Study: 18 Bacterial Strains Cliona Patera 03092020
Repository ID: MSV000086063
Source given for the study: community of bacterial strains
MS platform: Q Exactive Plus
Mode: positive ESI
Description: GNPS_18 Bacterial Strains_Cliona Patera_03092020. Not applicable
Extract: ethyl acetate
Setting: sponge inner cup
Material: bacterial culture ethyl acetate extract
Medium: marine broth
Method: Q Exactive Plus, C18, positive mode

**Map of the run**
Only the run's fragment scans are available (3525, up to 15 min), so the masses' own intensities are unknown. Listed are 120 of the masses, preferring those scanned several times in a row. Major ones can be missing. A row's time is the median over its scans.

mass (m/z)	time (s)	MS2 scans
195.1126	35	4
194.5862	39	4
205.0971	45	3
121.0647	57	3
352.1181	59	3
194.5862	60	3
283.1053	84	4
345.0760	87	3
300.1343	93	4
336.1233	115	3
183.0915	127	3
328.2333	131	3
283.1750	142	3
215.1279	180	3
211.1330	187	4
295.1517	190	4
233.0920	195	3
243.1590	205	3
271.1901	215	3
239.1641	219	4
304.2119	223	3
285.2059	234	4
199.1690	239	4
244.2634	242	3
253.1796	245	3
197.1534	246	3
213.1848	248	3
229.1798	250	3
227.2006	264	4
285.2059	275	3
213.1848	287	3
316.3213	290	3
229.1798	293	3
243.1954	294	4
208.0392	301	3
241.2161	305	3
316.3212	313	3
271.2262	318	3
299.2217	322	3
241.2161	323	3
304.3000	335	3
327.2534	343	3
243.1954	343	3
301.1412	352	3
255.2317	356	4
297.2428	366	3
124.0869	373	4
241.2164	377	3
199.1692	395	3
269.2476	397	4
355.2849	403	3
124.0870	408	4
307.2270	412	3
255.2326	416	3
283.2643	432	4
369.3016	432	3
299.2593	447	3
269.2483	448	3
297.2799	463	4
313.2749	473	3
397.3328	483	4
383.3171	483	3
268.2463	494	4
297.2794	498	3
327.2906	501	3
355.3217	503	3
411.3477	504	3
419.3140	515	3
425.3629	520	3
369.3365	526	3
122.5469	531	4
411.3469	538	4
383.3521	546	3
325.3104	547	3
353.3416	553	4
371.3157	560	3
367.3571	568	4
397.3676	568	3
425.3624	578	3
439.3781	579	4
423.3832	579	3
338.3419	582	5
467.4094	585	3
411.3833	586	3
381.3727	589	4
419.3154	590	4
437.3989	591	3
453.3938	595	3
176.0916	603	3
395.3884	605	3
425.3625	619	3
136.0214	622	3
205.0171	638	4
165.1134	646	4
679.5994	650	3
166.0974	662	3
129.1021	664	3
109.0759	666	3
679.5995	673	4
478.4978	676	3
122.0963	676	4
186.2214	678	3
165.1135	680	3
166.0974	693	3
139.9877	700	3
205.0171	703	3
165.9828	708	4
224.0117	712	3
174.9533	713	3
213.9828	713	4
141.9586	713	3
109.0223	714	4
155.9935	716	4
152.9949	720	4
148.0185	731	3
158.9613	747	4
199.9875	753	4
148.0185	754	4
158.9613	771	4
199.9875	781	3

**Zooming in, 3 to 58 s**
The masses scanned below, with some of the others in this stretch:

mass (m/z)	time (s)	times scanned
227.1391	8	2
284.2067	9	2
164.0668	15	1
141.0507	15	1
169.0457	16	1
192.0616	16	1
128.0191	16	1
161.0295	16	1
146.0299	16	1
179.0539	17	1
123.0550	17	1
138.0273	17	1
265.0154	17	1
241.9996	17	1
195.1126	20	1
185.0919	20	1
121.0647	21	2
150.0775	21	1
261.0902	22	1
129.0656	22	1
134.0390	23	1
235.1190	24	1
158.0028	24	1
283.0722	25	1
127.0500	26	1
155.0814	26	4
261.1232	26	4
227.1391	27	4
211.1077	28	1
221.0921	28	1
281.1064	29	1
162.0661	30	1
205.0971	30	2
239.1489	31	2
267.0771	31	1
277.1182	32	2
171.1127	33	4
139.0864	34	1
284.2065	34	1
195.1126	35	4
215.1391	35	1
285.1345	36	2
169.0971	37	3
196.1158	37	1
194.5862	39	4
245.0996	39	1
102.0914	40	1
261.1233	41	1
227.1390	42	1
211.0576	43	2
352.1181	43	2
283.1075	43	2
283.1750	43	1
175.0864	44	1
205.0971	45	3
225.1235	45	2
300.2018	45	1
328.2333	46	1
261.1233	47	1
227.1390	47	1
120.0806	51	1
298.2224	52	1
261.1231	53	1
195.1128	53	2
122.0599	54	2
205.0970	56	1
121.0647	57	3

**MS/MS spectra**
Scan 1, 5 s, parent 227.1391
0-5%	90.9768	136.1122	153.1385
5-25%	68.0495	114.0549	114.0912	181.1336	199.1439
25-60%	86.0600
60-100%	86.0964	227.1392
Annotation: Neutral formula C11H18N2O3 ([M+H]+); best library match cyclo(L-Leu-L-4-Hyp), SMILES CC(C)CC1NC(=O)C2CC(O)CN2C1=O. No standard was run, so an isomer is possible. (Organic acids and derivatives / Carboxylic acids and derivatives).
Peak formulas, by exact mass:
- m/z 68.0495 C4H6N+
- m/z 86.0600 C4H8NO+
- m/z 86.0964 C5H12N+
- m/z 114.0549 C5H8NO2+
- m/z 114.0912 C6H12NO+
- m/z 136.1122 C9H14N+ (loss of C2H5NO3)
- m/z 153.1385 C9H17N2+ (loss of C2H2O3)
- m/z 181.1336 C10H17N2O+ (loss of CH2O2)
- m/z 199.1439 C10H19N2O2+ (loss of CO)
- m/z 227.1392 precursor

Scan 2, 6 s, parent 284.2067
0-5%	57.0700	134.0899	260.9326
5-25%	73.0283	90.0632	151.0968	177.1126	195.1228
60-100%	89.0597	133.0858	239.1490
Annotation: Likely formula C12H26O6 ([M+NH4]+, ion C12H30NO6+). Class: Organooxygen compounds.
Structure candidates for C12H26O6 [M+NH4]+, most likely first:
- 0.34 3,6,9,12,15-Pentaoxaheptadecan-1-ol, CCOCCOCCOCCOCCOCCO
- 0.66 something else
Peak formulas, by exact mass:
- m/z 57.0700 C4H9+
- m/z 73.0283 C3H5O2+
- m/z 89.0597 C4H9O2+
- m/z 133.0858 C6H13O3+
- m/z 151.0968 C6H15O4+
- m/z 195.1228 C8H19O5+ (loss of C4H11NO)
- m/z 239.1490 C10H23O6+ (loss of C2H7N)

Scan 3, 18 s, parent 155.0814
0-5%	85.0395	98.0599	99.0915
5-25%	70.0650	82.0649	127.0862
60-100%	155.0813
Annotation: Cyclo-prolylglycine, O=C1NCC(=O)N2CCCC12 or a close isomer (C7H10N2O2, [M+H]+).
Peak formulas, by exact mass:
- m/z 70.0650 C4H8N+ (loss of C3H3NO2)
- m/z 82.0649 C5H8N+ (loss of C2H3NO2)
- m/z 85.0395 C3H5N2O+ (loss of C4H6O)
- m/z 98.0599 C5H8NO+ (loss of C2H3NO)
- m/z 99.0915 C5H11N2+ (loss of C2O2)
- m/z 127.0862 C6H11N2O+ (loss of CO)
- m/z 155.0813 precursor

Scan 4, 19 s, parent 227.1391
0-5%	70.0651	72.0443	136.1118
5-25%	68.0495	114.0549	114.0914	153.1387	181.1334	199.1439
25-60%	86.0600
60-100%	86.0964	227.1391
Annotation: [M+H]+ of cyclo(L-Leu-L-4-Hyp) (C11H18N2O3); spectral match. CC(C)CC1NC(=O)C2CC(O)CN2C1=O No standard was run, so an isomer is possible.
Peak formulas, by exact mass:
- m/z 68.0495 C4H6N+
- m/z 86.0600 C4H8NO+
- m/z 86.0964 C5H12N+
- m/z 114.0549 C5H8NO2+
- m/z 114.0914 C6H12NO+
- m/z 136.1118 C9H14N+ (loss of C2H5NO3)
- m/z 153.1387 C9H17N2+ (loss of C2H2O3)
- m/z 181.1334 C10H17N2O+ (loss of CH2O2)
- m/z 199.1439 C10H19N2O2+ (loss of CO)
- m/z 227.1391 precursor

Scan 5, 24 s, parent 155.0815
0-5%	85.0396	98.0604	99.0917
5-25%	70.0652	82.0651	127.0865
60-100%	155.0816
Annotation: Cyclo-prolylglycine, O=C1NCC(=O)N2CCCC12 or a close isomer (C7H10N2O2, [M+H]+). Class: Carboxylic acids and derivatives.
Peak formulas, by exact mass:
- m/z 70.0652 C4H8N+ (loss of C3H3NO2)
- m/z 82.0651 C5H8N+ (loss of C2H3NO2)
- m/z 85.0396 C3H5N2O+ (loss of C4H6O)
- m/z 98.0604 C5H8NO+ (loss of C2H3NO)
- m/z 99.0917 C5H11N2+ (loss of C2O2)
- m/z 127.0865 C6H11N2O+ (loss of CO)
- m/z 155.0816 precursor

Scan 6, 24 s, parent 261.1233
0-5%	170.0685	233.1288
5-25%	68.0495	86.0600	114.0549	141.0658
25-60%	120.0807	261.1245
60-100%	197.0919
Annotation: Composition C14H17N2O3+; not identified further. Class: Carboxylic acids and derivatives.
Peak formulas, by exact mass:
- m/z 68.0495 C4H6N+
- m/z 86.0600 C4H8NO+
- m/z 114.0549 C5H8NO2+
- m/z 120.0807 C8H10N+
- m/z 141.0658 C6H9N2O2+
- m/z 197.0919 C9H13N2O3+ (loss of C5H4)
- m/z 233.1288 C13H17N2O2+ (loss of CO)
- m/z 261.1245 precursor

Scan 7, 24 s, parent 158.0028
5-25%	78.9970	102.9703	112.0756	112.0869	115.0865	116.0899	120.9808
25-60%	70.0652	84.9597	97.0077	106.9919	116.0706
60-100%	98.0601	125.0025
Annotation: No confident match or formula.

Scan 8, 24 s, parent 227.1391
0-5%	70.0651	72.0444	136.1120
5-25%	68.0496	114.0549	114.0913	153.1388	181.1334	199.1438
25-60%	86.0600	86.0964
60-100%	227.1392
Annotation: cyclo(L-Leu-L-4-Hyp), C11H18N2O3, [M+H]+, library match (level 2). SMILES CC(C)CC1NC(=O)C2CC(O)CN2C1=O A positional isomer or stereoisomer could give the same spectrum.
Peak formulas, by exact mass:
- m/z 68.0496 C4H6N+
- m/z 86.0600 C4H8NO+
- m/z 86.0964 C5H12N+
- m/z 114.0549 C5H8NO2+
- m/z 114.0913 C6H12NO+
- m/z 136.1120 C9H14N+ (loss of C2H5NO3)
- m/z 153.1388 C9H17N2+ (loss of C2H2O3)
- m/z 181.1334 C10H17N2O+ (loss of CH2O2)
- m/z 199.1438 C10H19N2O2+ (loss of CO)
- m/z 227.1392 precursor

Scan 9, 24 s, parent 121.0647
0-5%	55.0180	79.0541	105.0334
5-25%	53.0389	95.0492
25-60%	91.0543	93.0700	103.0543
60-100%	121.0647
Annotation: Composition C8H9O+; not identified further. Class: Benzene and substituted derivatives.
Peak formulas, by exact mass:
- m/z 53.0389 C4H5+ (loss of C4H4O)
- m/z 55.0180 C3H3O+ (loss of C5H6)
- m/z 79.0541 C6H7+ (loss of C2H2O)
- m/z 91.0543 C7H7+ (loss of CH2O)
- m/z 93.0700 C7H9+ (loss of CO)
- m/z 95.0492 C6H7O+ (loss of C2H2)
- m/z 103.0543 C8H7+ (loss of H2O)
- m/z 105.0334 C7H5O+ (loss of CH4)
- m/z 121.0647 precursor

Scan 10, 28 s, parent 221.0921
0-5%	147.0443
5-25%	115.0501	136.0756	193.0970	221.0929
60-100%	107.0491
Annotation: Likely O=C1CNC(=O)C(Cc2ccc(O)cc2)N1 or a close isomer (C11H12N2O3, [M+H]+). Class: Carboxylic acids and derivatives.
Peak formulas, by exact mass:
- m/z 107.0491 C7H7O+
- m/z 115.0501 C4H7N2O2+
- m/z 136.0756 C8H10NO+ (loss of C3H3NO2)
- m/z 147.0443 C9H7O2+ (loss of C2H6N2O)
- m/z 193.0970 C10H13N2O2+ (loss of CO)
- m/z 221.0929 precursor

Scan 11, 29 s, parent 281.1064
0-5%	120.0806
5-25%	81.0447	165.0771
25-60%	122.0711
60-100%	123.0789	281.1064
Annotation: [M+H]+ of C12H16N4O2S; best candidate, uncertain: Cc1ncc(Cn2c(C)c(CCO)sc2=O)c(N)n1.
Structure candidates for C12H16N4O2S [M+H]+, most likely first:
- 0.66 Cc1ncc(Cn2c(C)c(CCO)sc2=O)c(N)n1
- 0.34 something else
Peak formulas, by exact mass:
- m/z 81.0447 C4H5N2+
- m/z 120.0806 C8H10N+
- m/z 122.0711 C6H8N3+
- m/z 123.0789 C6H9N3+•
- m/z 165.0771 C7H9N4O+
- m/z 281.1064 precursor

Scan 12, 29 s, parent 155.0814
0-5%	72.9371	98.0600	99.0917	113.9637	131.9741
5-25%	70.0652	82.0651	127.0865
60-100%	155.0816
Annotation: Cyclo-prolylglycine, O=C1NCC(=O)N2CCCC12 or a close isomer (C7H10N2O2, [M+H]+). Class: Carboxylic acids and derivatives.
Peak formulas, by exact mass:
- m/z 70.0652 C4H8N+ (loss of C3H3NO2)
- m/z 82.0651 C5H8N+ (loss of C2H3NO2)
- m/z 98.0600 C5H8NO+ (loss of C2H3NO)
- m/z 99.0917 C5H11N2+ (loss of C2O2)
- m/z 127.0865 C6H11N2O+ (loss of CO)
- m/z 155.0816 precursor

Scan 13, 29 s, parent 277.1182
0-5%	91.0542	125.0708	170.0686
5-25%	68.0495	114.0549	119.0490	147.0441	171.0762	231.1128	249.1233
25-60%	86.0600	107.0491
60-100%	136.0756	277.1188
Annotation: Composition C14H17N2O4+; not identified further. Class: Carboxylic acids and derivatives.
Peak formulas, by exact mass:
- m/z 68.0495 C4H6N+
- m/z 86.0600 C4H8NO+
- m/z 91.0542 C7H7+
- m/z 107.0491 C7H7O+
- m/z 114.0549 C5H8NO2+
- m/z 119.0490 C8H7O+
- m/z 125.0708 C6H9N2O+
- m/z 136.0756 C8H10NO+
- m/z 147.0441 C9H7O2+
- m/z 171.0762 C7H11N2O3+
- m/z 231.1128 C13H15N2O2+ (loss of CH2O2)
- m/z 249.1233 C13H17N2O3+ (loss of CO)
- m/z 277.1188 precursor

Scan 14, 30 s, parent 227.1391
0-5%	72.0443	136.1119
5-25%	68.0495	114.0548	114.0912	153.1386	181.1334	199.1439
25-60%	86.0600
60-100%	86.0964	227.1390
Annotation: Neutral formula C11H18N2O3 ([M+H]+); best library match cyclo(L-Leu-L-4-Hyp), SMILES CC(C)CC1NC(=O)C2CC(O)CN2C1=O. A positional isomer or stereoisomer could give the same spectrum.
Peak formulas, by exact mass:
- m/z 68.0495 C4H6N+
- m/z 86.0600 C4H8NO+
- m/z 86.0964 C5H12N+
- m/z 114.0548 C5H8NO2+
- m/z 114.0912 C6H12NO+
- m/z 136.1119 C9H14N+ (loss of C2H5NO3)
- m/z 153.1386 C9H17N2+ (loss of C2H2O3)
- m/z 181.1334 C10H17N2O+ (loss of CH2O2)
- m/z 199.1439 C10H19N2O2+ (loss of CO)
- m/z 227.1390 precursor

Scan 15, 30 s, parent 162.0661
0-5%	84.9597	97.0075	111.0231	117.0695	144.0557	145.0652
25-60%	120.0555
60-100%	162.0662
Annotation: Likely formula C8H7N3O ([M+H]+, ion C8H8N3O+).
Peak formulas, by exact mass:
- m/z 120.0555 C6H6N3+ (loss of C2H2O)
- m/z 144.0557 C8H6N3+ (loss of H2O)
- m/z 162.0662 precursor

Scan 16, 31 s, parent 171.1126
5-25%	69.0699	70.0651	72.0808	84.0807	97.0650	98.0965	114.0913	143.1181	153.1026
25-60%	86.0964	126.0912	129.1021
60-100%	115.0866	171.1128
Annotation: Composition C8H15N2O2+; not identified further.
Peak formulas, by exact mass:
- m/z 69.0699 C5H9+
- m/z 70.0651 C4H8N+
- m/z 72.0808 C4H10N+ (loss of C4H5NO2)
- m/z 84.0807 C5H10N+ (loss of C3H5NO2)
- m/z 86.0964 C5H12N+ (loss of C3H3NO2)
- m/z 97.0650 C6H9O+ (loss of C2H6N2O)
- m/z 98.0965 C6H12N+ (loss of C2H3NO2)
- m/z 114.0913 C6H12NO+ (loss of C2H3NO)
- m/z 115.0866 C5H11N2O+ (loss of C3H4O)
- m/z 126.0912 C7H12NO+ (loss of CH3NO)
- m/z 129.1021 C6H13N2O+ (loss of C2H2O)
- m/z 143.1181 C7H15N2O+ (loss of CO)
- m/z 153.1026 C8H13N2O+ (loss of H2O)
- m/z 171.1128 precursor

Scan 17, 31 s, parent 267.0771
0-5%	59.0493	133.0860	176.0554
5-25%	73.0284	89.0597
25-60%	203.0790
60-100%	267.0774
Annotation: Ion formula probably C10H16N2NaO3S+. This ion alone may not settle the call.
Peak formulas, by exact mass:
- m/z 59.0493 C3H7O+
- m/z 73.0284 C3H5O2+
- m/z 89.0597 C4H9O2+
- m/z 133.0860 C6H13O3+
- m/z 203.0790 C9H12N2NaO2+ (loss of CH4OS)
- m/z 267.0774 precursor

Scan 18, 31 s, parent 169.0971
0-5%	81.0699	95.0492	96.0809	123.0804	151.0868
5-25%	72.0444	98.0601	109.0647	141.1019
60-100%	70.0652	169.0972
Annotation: Composition C8H13N2O2+; not identified further. Class: Carboxylic acids and derivatives.
Peak formulas, by exact mass:
- m/z 70.0652 C4H8N+ (loss of C4H5NO2)
- m/z 72.0444 C3H6NO+ (loss of C5H7NO)
- m/z 81.0699 C6H9+ (loss of C2H4N2O2)
- m/z 95.0492 C6H7O+ (loss of C2H6N2O)
- m/z 96.0809 C6H10N+ (loss of C2H3NO2)
- m/z 98.0601 C5H8NO+ (loss of C3H5NO)
- m/z 109.0647 C7H9O+ (loss of CH4N2O)
- m/z 141.1019 C7H13N2O+ (loss of CO)
- m/z 151.0868 C8H11N2O+ (loss of H2O)
- m/z 169.0972 precursor

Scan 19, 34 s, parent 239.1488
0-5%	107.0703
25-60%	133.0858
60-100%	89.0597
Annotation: Composition C10H23O6+; not identified further. Class: Organooxygen compounds.
Peak formulas, by exact mass:
- m/z 89.0597 C4H9O2+
- m/z 107.0703 C4H11O3+
- m/z 133.0858 C6H13O3+

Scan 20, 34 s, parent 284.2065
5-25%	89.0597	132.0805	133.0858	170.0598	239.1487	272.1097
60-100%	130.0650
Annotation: Composition C12H30NO6+; not identified further. This scan alone may not settle the call.

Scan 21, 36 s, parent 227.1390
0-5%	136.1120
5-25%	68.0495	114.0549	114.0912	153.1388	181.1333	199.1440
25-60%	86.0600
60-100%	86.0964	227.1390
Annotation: Likely formula C11H18N2O3 ([M+H]+, ion C11H19N2O3+). Class: Carboxylic acids and derivatives.
Structure candidates for C11H18N2O3 [M+H]+, most likely first:
- 0.27 CC(C)CC1NC(=O)C2C(O)CCN2C1=O
- 0.12 cyclo(L-Leu-L-4-Hyp), CC(C)CC1NC(=O)C2CC(O)CN2C1=O
- 0.09 cyclo(2-Hydroxy-Pro-Leu), CC(C)CC1NC(=O)C2(O)CCCN2C1=O
- 0.06 CCC(C)C1NC(=O)C2C(O)CCN2C1=O
- 0.06 CC(C)CC1N=C(O)C2CCC(O)N2C1=O
- 0.40 something else
Peak formulas, by exact mass:
- m/z 68.0495 C4H6N+
- m/z 86.0600 C4H8NO+
- m/z 86.0964 C5H12N+
- m/z 114.0549 C5H8NO2+
- m/z 114.0912 C6H12NO+
- m/z 136.1120 C9H14N+ (loss of C2H5NO3)
- m/z 153.1388 C9H17N2+ (loss of C2H2O3)
- m/z 181.1333 C10H17N2O+ (loss of CH2O2)
- m/z 199.1440 C10H19N2O2+ (loss of CO)
- m/z 227.1390 precursor

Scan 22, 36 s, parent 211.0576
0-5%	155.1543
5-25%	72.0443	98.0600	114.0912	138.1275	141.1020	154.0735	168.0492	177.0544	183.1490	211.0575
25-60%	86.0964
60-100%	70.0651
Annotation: Small ions: 72.0443 C3H6NO+. Tentative formulas, best first: C6H15N2O2S2+, score 0.08.

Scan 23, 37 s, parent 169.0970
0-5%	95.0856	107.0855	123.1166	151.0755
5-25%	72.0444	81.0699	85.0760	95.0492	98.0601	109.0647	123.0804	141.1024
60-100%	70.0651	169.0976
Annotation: Composition C8H13N2O2+; not identified further.
Peak formulas, by exact mass:
- m/z 70.0651 C4H8N+ (loss of C4H5NO2)
- m/z 72.0444 C3H6NO+ (loss of C5H7NO)
- m/z 81.0699 C6H9+ (loss of C2H4N2O2)
- m/z 85.0760 C4H9N2+ (loss of C4H4O2)
- m/z 95.0492 C6H7O+ (loss of C2H6N2O)
- m/z 95.0856 C7H11+ (loss of CH2N2O2)
- m/z 98.0601 C5H8NO+ (loss of C3H5NO)
- m/z 109.0647 C7H9O+ (loss of CH4N2O)
- m/z 141.1024 C7H13N2O+ (loss of CO)
- m/z 169.0976 precursor

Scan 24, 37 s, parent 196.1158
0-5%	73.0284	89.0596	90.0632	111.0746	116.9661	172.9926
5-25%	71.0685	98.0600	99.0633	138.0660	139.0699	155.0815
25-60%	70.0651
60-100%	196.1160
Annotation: [M+H]+ of C10H14N2O2; a weak lead is O=C1C2CCCN2C(=O)C2CCCN12 or something close to it. What was isolated is the M+1 isotope of that ion.

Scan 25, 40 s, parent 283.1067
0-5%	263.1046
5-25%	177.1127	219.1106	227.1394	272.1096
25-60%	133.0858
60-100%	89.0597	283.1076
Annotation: Small ions: 89.0597 C4H9O2+. Commonly read as 89.0597 (polyethylene glycol unit), though other structures fit. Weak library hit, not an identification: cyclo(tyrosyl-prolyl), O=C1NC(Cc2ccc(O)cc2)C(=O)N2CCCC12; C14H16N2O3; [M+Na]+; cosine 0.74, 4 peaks.

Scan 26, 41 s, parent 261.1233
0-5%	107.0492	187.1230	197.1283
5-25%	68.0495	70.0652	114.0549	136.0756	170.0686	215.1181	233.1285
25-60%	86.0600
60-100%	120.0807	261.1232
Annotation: Likely formula C14H16N2O3 ([M+H]+, ion C14H17N2O3+).
Peak formulas, by exact mass:
- m/z 68.0495 C4H6N+
- m/z 70.0652 C4H8N+
- m/z 86.0600 C4H8NO+
- m/z 107.0492 C7H7O+
- m/z 114.0549 C5H8NO2+
- m/z 120.0807 C8H10N+
- m/z 136.0756 C8H10NO+
- m/z 187.1230 C12H15N2+ (loss of C2H2O3)
- m/z 215.1181 C13H15N2O+ (loss of CH2O2)
- m/z 233.1285 C13H17N2O2+ (loss of CO)
- m/z 261.1232 precursor

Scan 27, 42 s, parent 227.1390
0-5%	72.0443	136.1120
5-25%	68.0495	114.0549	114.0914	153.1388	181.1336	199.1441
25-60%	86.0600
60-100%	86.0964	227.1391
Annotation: Level 2: cyclo(L-Leu-L-4-Hyp) | C11H18N2O3 | [M+H]+ | CC(C)CC1NC(=O)C2CC(O)CN2C1=O No standard was run, so an isomer is possible.
Peak formulas, by exact mass:
- m/z 68.0495 C4H6N+
- m/z 86.0600 C4H8NO+
- m/z 86.0964 C5H12N+
- m/z 114.0549 C5H8NO2+
- m/z 114.0914 C6H12NO+
- m/z 136.1120 C9H14N+ (loss of C2H5NO3)
- m/z 153.1388 C9H17N2+ (loss of C2H2O3)
- m/z 181.1336 C10H17N2O+ (loss of CH2O2)
- m/z 199.1441 C10H19N2O2+ (loss of CO)
- m/z 227.1391 precursor

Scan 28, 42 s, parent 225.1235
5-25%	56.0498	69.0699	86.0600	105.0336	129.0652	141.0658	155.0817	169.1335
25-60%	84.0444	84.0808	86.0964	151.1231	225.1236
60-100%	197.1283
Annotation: Composition C11H17N2O3+; not identified further.
Structure candidates, most likely first:
- 0.17 CC(C)CC1NC(=O)C2=CC(O)CN2C1=O as [M+H]+
- 0.03 CC(C)CC1NC(=O)C2(O)C(O)CCN2C1=O as [M+H-H2O]+ (in silico)
- 0.80 something else
Peak formulas, by exact mass:
- m/z 56.0498 C3H6N+
- m/z 69.0699 C5H9+
- m/z 84.0444 C4H6NO+
- m/z 84.0808 C5H10N+
- m/z 86.0600 C4H8NO+
- m/z 86.0964 C5H12N+
- m/z 105.0336 C7H5O+
- m/z 129.0652 C5H9N2O2+ (loss of C6H8O)
- m/z 141.0658 C6H9N2O2+ (loss of C5H8O)
- m/z 151.1231 C9H15N2+ (loss of C2H2O3)
- m/z 155.0817 C7H11N2O2+ (loss of C4H6O)
- m/z 169.1335 C9H17N2O+ (loss of C2O2)
- m/z 197.1283 C10H17N2O2+ (loss of CO)
- m/z 225.1236 precursor

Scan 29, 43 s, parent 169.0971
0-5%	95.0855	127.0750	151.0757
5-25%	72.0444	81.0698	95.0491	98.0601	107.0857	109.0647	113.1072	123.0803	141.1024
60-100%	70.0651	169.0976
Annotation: Composition C8H13N2O2+; not identified further.
Peak formulas, by exact mass:
- m/z 70.0651 C4H8N+ (loss of C4H5NO2)
- m/z 72.0444 C3H6NO+ (loss of C5H7NO)
- m/z 81.0698 C6H9+ (loss of C2H4N2O2)
- m/z 95.0491 C6H7O+ (loss of C2H6N2O)
- m/z 95.0855 C7H11+ (loss of CH2N2O2)
- m/z 98.0601 C5H8NO+ (loss of C3H5NO)
- m/z 109.0647 C7H9O+ (loss of CH4N2O)
- m/z 113.1072 C6H13N2+ (loss of C2O2)
- m/z 127.0750 C7H11O2+ (loss of CH2N2)
- m/z 141.1024 C7H13N2O+ (loss of CO)
- m/z 169.0976 precursor

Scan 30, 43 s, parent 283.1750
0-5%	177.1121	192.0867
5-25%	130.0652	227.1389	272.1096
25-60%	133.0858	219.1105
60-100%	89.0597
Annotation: Likely Hexaethylene glycol, OCCOCCOCCOCCOCCOCCO or a close isomer (C12H26O7, [M+H]+). Class: Organooxygen compounds.
Structure candidates for C12H26O7 [M+H]+, most likely first:
- 0.44 Hexaethylene glycol, OCCOCCOCCOCCOCCOCCO
- 0.56 something else
Peak formulas, by exact mass:
- m/z 89.0597 C4H9O2+
- m/z 133.0858 C6H13O3+
- m/z 177.1121 C8H17O4+

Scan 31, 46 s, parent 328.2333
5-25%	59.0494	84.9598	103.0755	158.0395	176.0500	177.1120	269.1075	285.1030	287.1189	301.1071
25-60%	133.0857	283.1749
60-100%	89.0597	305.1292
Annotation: Ion formula probably C14H34NO7+. This scan alone may not settle the call.
Peak formulas, by exact mass:
- m/z 59.0494 C3H7O+
- m/z 89.0597 C4H9O2+
- m/z 103.0755 C5H11O2+
- m/z 133.0857 C6H13O3+
- m/z 177.1120 C8H17O4+
- m/z 283.1749 C12H27O7+ (loss of C2H7N)

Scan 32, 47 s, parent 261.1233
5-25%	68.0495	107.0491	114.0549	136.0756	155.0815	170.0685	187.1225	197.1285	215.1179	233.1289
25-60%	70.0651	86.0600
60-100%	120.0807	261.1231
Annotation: Likely formula C14H16N2O3 ([M+H]+, ion C14H17N2O3+). Class: Carboxylic acids and derivatives.
Peak formulas, by exact mass:
- m/z 68.0495 C4H6N+
- m/z 70.0651 C4H8N+
- m/z 86.0600 C4H8NO+
- m/z 107.0491 C7H7O+
- m/z 114.0549 C5H8NO2+
- m/z 120.0807 C8H10N+
- m/z 136.0756 C8H10NO+
- m/z 155.0815 C7H11N2O2+
- m/z 187.1225 C12H15N2+ (loss of C2H2O3)
- m/z 215.1179 C13H15N2O+ (loss of CH2O2)
- m/z 233.1289 C13H17N2O2+ (loss of CO)
- m/z 261.1231 precursor

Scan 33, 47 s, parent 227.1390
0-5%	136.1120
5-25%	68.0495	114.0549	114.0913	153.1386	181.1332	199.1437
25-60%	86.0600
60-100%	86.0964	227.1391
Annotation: Neutral formula C11H18N2O3 ([M+H]+); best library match cyclo(L-Leu-L-4-Hyp), SMILES CC(C)CC1NC(=O)C2CC(O)CN2C1=O. Regioisomers cannot be ruled out by MS2.
Peak formulas, by exact mass:
- m/z 68.0495 C4H6N+
- m/z 86.0600 C4H8NO+
- m/z 86.0964 C5H12N+
- m/z 114.0549 C5H8NO2+
- m/z 114.0913 C6H12NO+
- m/z 136.1120 C9H14N+ (loss of C2H5NO3)
- m/z 153.1386 C9H17N2+ (loss of C2H2O3)
- m/z 181.1332 C10H17N2O+ (loss of CH2O2)
- m/z 199.1437 C10H19N2O2+ (loss of CO)
- m/z 227.1391 precursor

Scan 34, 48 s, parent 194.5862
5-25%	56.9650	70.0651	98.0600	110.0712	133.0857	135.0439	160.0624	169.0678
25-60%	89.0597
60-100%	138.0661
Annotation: Unassigned.

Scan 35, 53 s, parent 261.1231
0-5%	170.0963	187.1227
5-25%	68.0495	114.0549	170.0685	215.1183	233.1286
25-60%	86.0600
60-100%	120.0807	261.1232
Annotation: Likely cyclo(-L-Phe-D-6-Hyp), O=C1C(Cc2ccccc2)N=C(O)C2(O)CCCN12 or a close isomer (C14H16N2O3, [M+H]+). Class: Carboxylic acids and derivatives.
Peak formulas, by exact mass:
- m/z 68.0495 C4H6N+
- m/z 86.0600 C4H8NO+
- m/z 114.0549 C5H8NO2+
- m/z 120.0807 C8H10N+
- m/z 170.0963 C12H12N+ (loss of C2H5NO3)
- m/z 187.1227 C12H15N2+ (loss of C2H2O3)
- m/z 215.1183 C13H15N2O+ (loss of CH2O2)
- m/z 233.1286 C13H17N2O2+ (loss of CO)
- m/z 261.1232 precursor

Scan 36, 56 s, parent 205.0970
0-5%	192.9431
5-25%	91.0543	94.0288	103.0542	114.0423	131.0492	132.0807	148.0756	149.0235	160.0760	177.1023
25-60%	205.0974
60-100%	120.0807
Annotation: [M+H]+ of C11H12N2O2; a weak lead is O=C1CNC(=O)C(Cc2ccccc2)N1 or something close to it.
Peak formulas, by exact mass:
- m/z 91.0543 C7H7+
- m/z 94.0288 C5H4NO+
- m/z 103.0542 C8H7+
- m/z 120.0807 C8H10N+ (loss of C3H3NO2)
- m/z 131.0492 C9H7O+ (loss of C2H6N2O)
- m/z 132.0807 C9H10N+ (loss of C2H3NO2)
- m/z 148.0756 C9H10NO+ (loss of C2H3NO)
- m/z 160.0760 C10H10NO+ (loss of CH3NO)
- m/z 177.1023 C10H13N2O+ (loss of CO)

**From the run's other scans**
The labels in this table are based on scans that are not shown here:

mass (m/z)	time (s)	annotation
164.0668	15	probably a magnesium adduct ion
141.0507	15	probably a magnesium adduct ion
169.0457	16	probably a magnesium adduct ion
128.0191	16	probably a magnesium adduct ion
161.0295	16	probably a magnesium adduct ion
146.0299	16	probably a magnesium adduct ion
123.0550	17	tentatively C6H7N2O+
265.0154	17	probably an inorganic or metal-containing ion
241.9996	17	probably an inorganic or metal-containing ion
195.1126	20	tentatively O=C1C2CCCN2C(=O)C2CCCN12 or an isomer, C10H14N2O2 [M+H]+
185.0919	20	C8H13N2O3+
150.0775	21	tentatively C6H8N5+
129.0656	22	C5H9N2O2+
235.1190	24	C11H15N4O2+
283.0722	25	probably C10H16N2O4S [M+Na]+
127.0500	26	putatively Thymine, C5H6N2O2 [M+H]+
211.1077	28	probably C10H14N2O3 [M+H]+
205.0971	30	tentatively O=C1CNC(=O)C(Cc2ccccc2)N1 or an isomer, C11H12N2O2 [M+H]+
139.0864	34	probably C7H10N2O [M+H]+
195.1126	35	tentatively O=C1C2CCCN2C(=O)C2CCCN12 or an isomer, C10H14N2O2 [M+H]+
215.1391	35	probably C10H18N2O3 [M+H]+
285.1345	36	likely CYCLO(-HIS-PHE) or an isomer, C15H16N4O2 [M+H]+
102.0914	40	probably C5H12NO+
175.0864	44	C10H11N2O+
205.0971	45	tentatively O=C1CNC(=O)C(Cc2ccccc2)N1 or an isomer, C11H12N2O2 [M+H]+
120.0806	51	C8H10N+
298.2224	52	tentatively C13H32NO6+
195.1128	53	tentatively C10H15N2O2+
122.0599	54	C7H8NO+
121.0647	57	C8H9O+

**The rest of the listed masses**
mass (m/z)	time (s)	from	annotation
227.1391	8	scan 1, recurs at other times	putatively cyclo(L-Leu-L-4-Hyp) or an isomer, C11H18N2O3 [M+H]+ (perhaps background, or a peak's tail)
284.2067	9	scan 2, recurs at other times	probably C12H26O6 [M+NH4]+ (perhaps background, or a peak's tail)
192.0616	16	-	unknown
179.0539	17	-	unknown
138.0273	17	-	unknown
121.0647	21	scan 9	C8H9O+
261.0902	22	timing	probably [M+H]+ of the molecule that gives 283.0722 (C10H16N2O4S)
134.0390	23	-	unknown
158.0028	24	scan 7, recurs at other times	unknown (perhaps background, or a peak's tail)
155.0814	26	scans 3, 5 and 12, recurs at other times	Cyclo-prolylglycine or an isomer, C7H10N2O2 [M+H]+ (perhaps background, or a peak's tail)
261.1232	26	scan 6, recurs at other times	C14H17N2O3+ (perhaps background, or a peak's tail)
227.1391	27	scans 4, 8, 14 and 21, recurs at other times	putatively cyclo(L-Leu-L-4-Hyp) or an isomer, C11H18N2O3 [M+H]+ (perhaps background, or a peak's tail)
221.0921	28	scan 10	likely O=C1CNC(=O)C(Cc2ccc(O)cc2)N1 or an isomer, C11H12N2O3 [M+H]+
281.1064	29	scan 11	tentatively Cc1ncc(Cn2c(C)c(CCO)sc2=O)c(N)n1, C12H16N4O2S [M+H]+
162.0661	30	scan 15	probably C8H7N3O [M+H]+
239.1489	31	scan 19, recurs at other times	C10H23O6+ (perhaps background, or a peak's tail)
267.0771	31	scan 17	tentatively C10H16N2NaO3S+
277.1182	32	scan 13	C14H17N2O4+
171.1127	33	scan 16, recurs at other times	C8H15N2O2+ (perhaps background, or a peak's tail)
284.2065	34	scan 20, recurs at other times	probably C12H30NO6+ (perhaps background, or a peak's tail)
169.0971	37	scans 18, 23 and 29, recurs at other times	C8H13N2O2+ (perhaps background, or a peak's tail)
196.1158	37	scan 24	perhaps an isotope peak of C10H15N2O2+
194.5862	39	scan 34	unknown
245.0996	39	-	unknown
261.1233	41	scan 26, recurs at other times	probably C14H16N2O3 [M+H]+ (perhaps background, or a peak's tail)
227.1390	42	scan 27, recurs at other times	putatively cyclo(L-Leu-L-4-Hyp) or an isomer, C11H18N2O3 [M+H]+ (perhaps background, or a peak's tail)
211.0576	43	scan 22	unknown
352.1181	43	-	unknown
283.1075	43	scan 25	unknown
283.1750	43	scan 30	likely Hexaethylene glycol or an isomer, C12H26O7 [M+H]+, usually a lab contaminant
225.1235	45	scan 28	C11H17N2O3+
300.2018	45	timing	probably [M+NH4]+ of the molecule that gives 283.1750 (likely Hexaethylene glycol or an isomer), usually a lab contaminant
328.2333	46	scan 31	tentatively C14H34NO7+
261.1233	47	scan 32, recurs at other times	probably C14H16N2O3 [M+H]+ (perhaps background, or a peak's tail)
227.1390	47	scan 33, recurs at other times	putatively cyclo(L-Leu-L-4-Hyp) or an isomer, C11H18N2O3 [M+H]+ (perhaps background, or a peak's tail)
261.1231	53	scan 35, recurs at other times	likely cyclo(-L-Phe-D-6-Hyp) or an isomer, C14H16N2O3 [M+H]+ (perhaps background, or a peak's tail)
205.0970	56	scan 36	tentatively O=C1CNC(=O)C(Cc2ccccc2)N1 or an isomer, C11H12N2O2 [M+H]+

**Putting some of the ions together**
- At 25 s, 2 masses probably come from one molecule, C10H16N2O4S: 283.0722 [M+Na]+ and 261.0902 [M+H]+.
- At 43 s, 2 masses probably come from one molecule, likely Hexaethylene glycol or an isomer (C12H26O7), usually a lab contaminant: 283.1750 [M+H]+ and 300.2018 [M+NH4]+.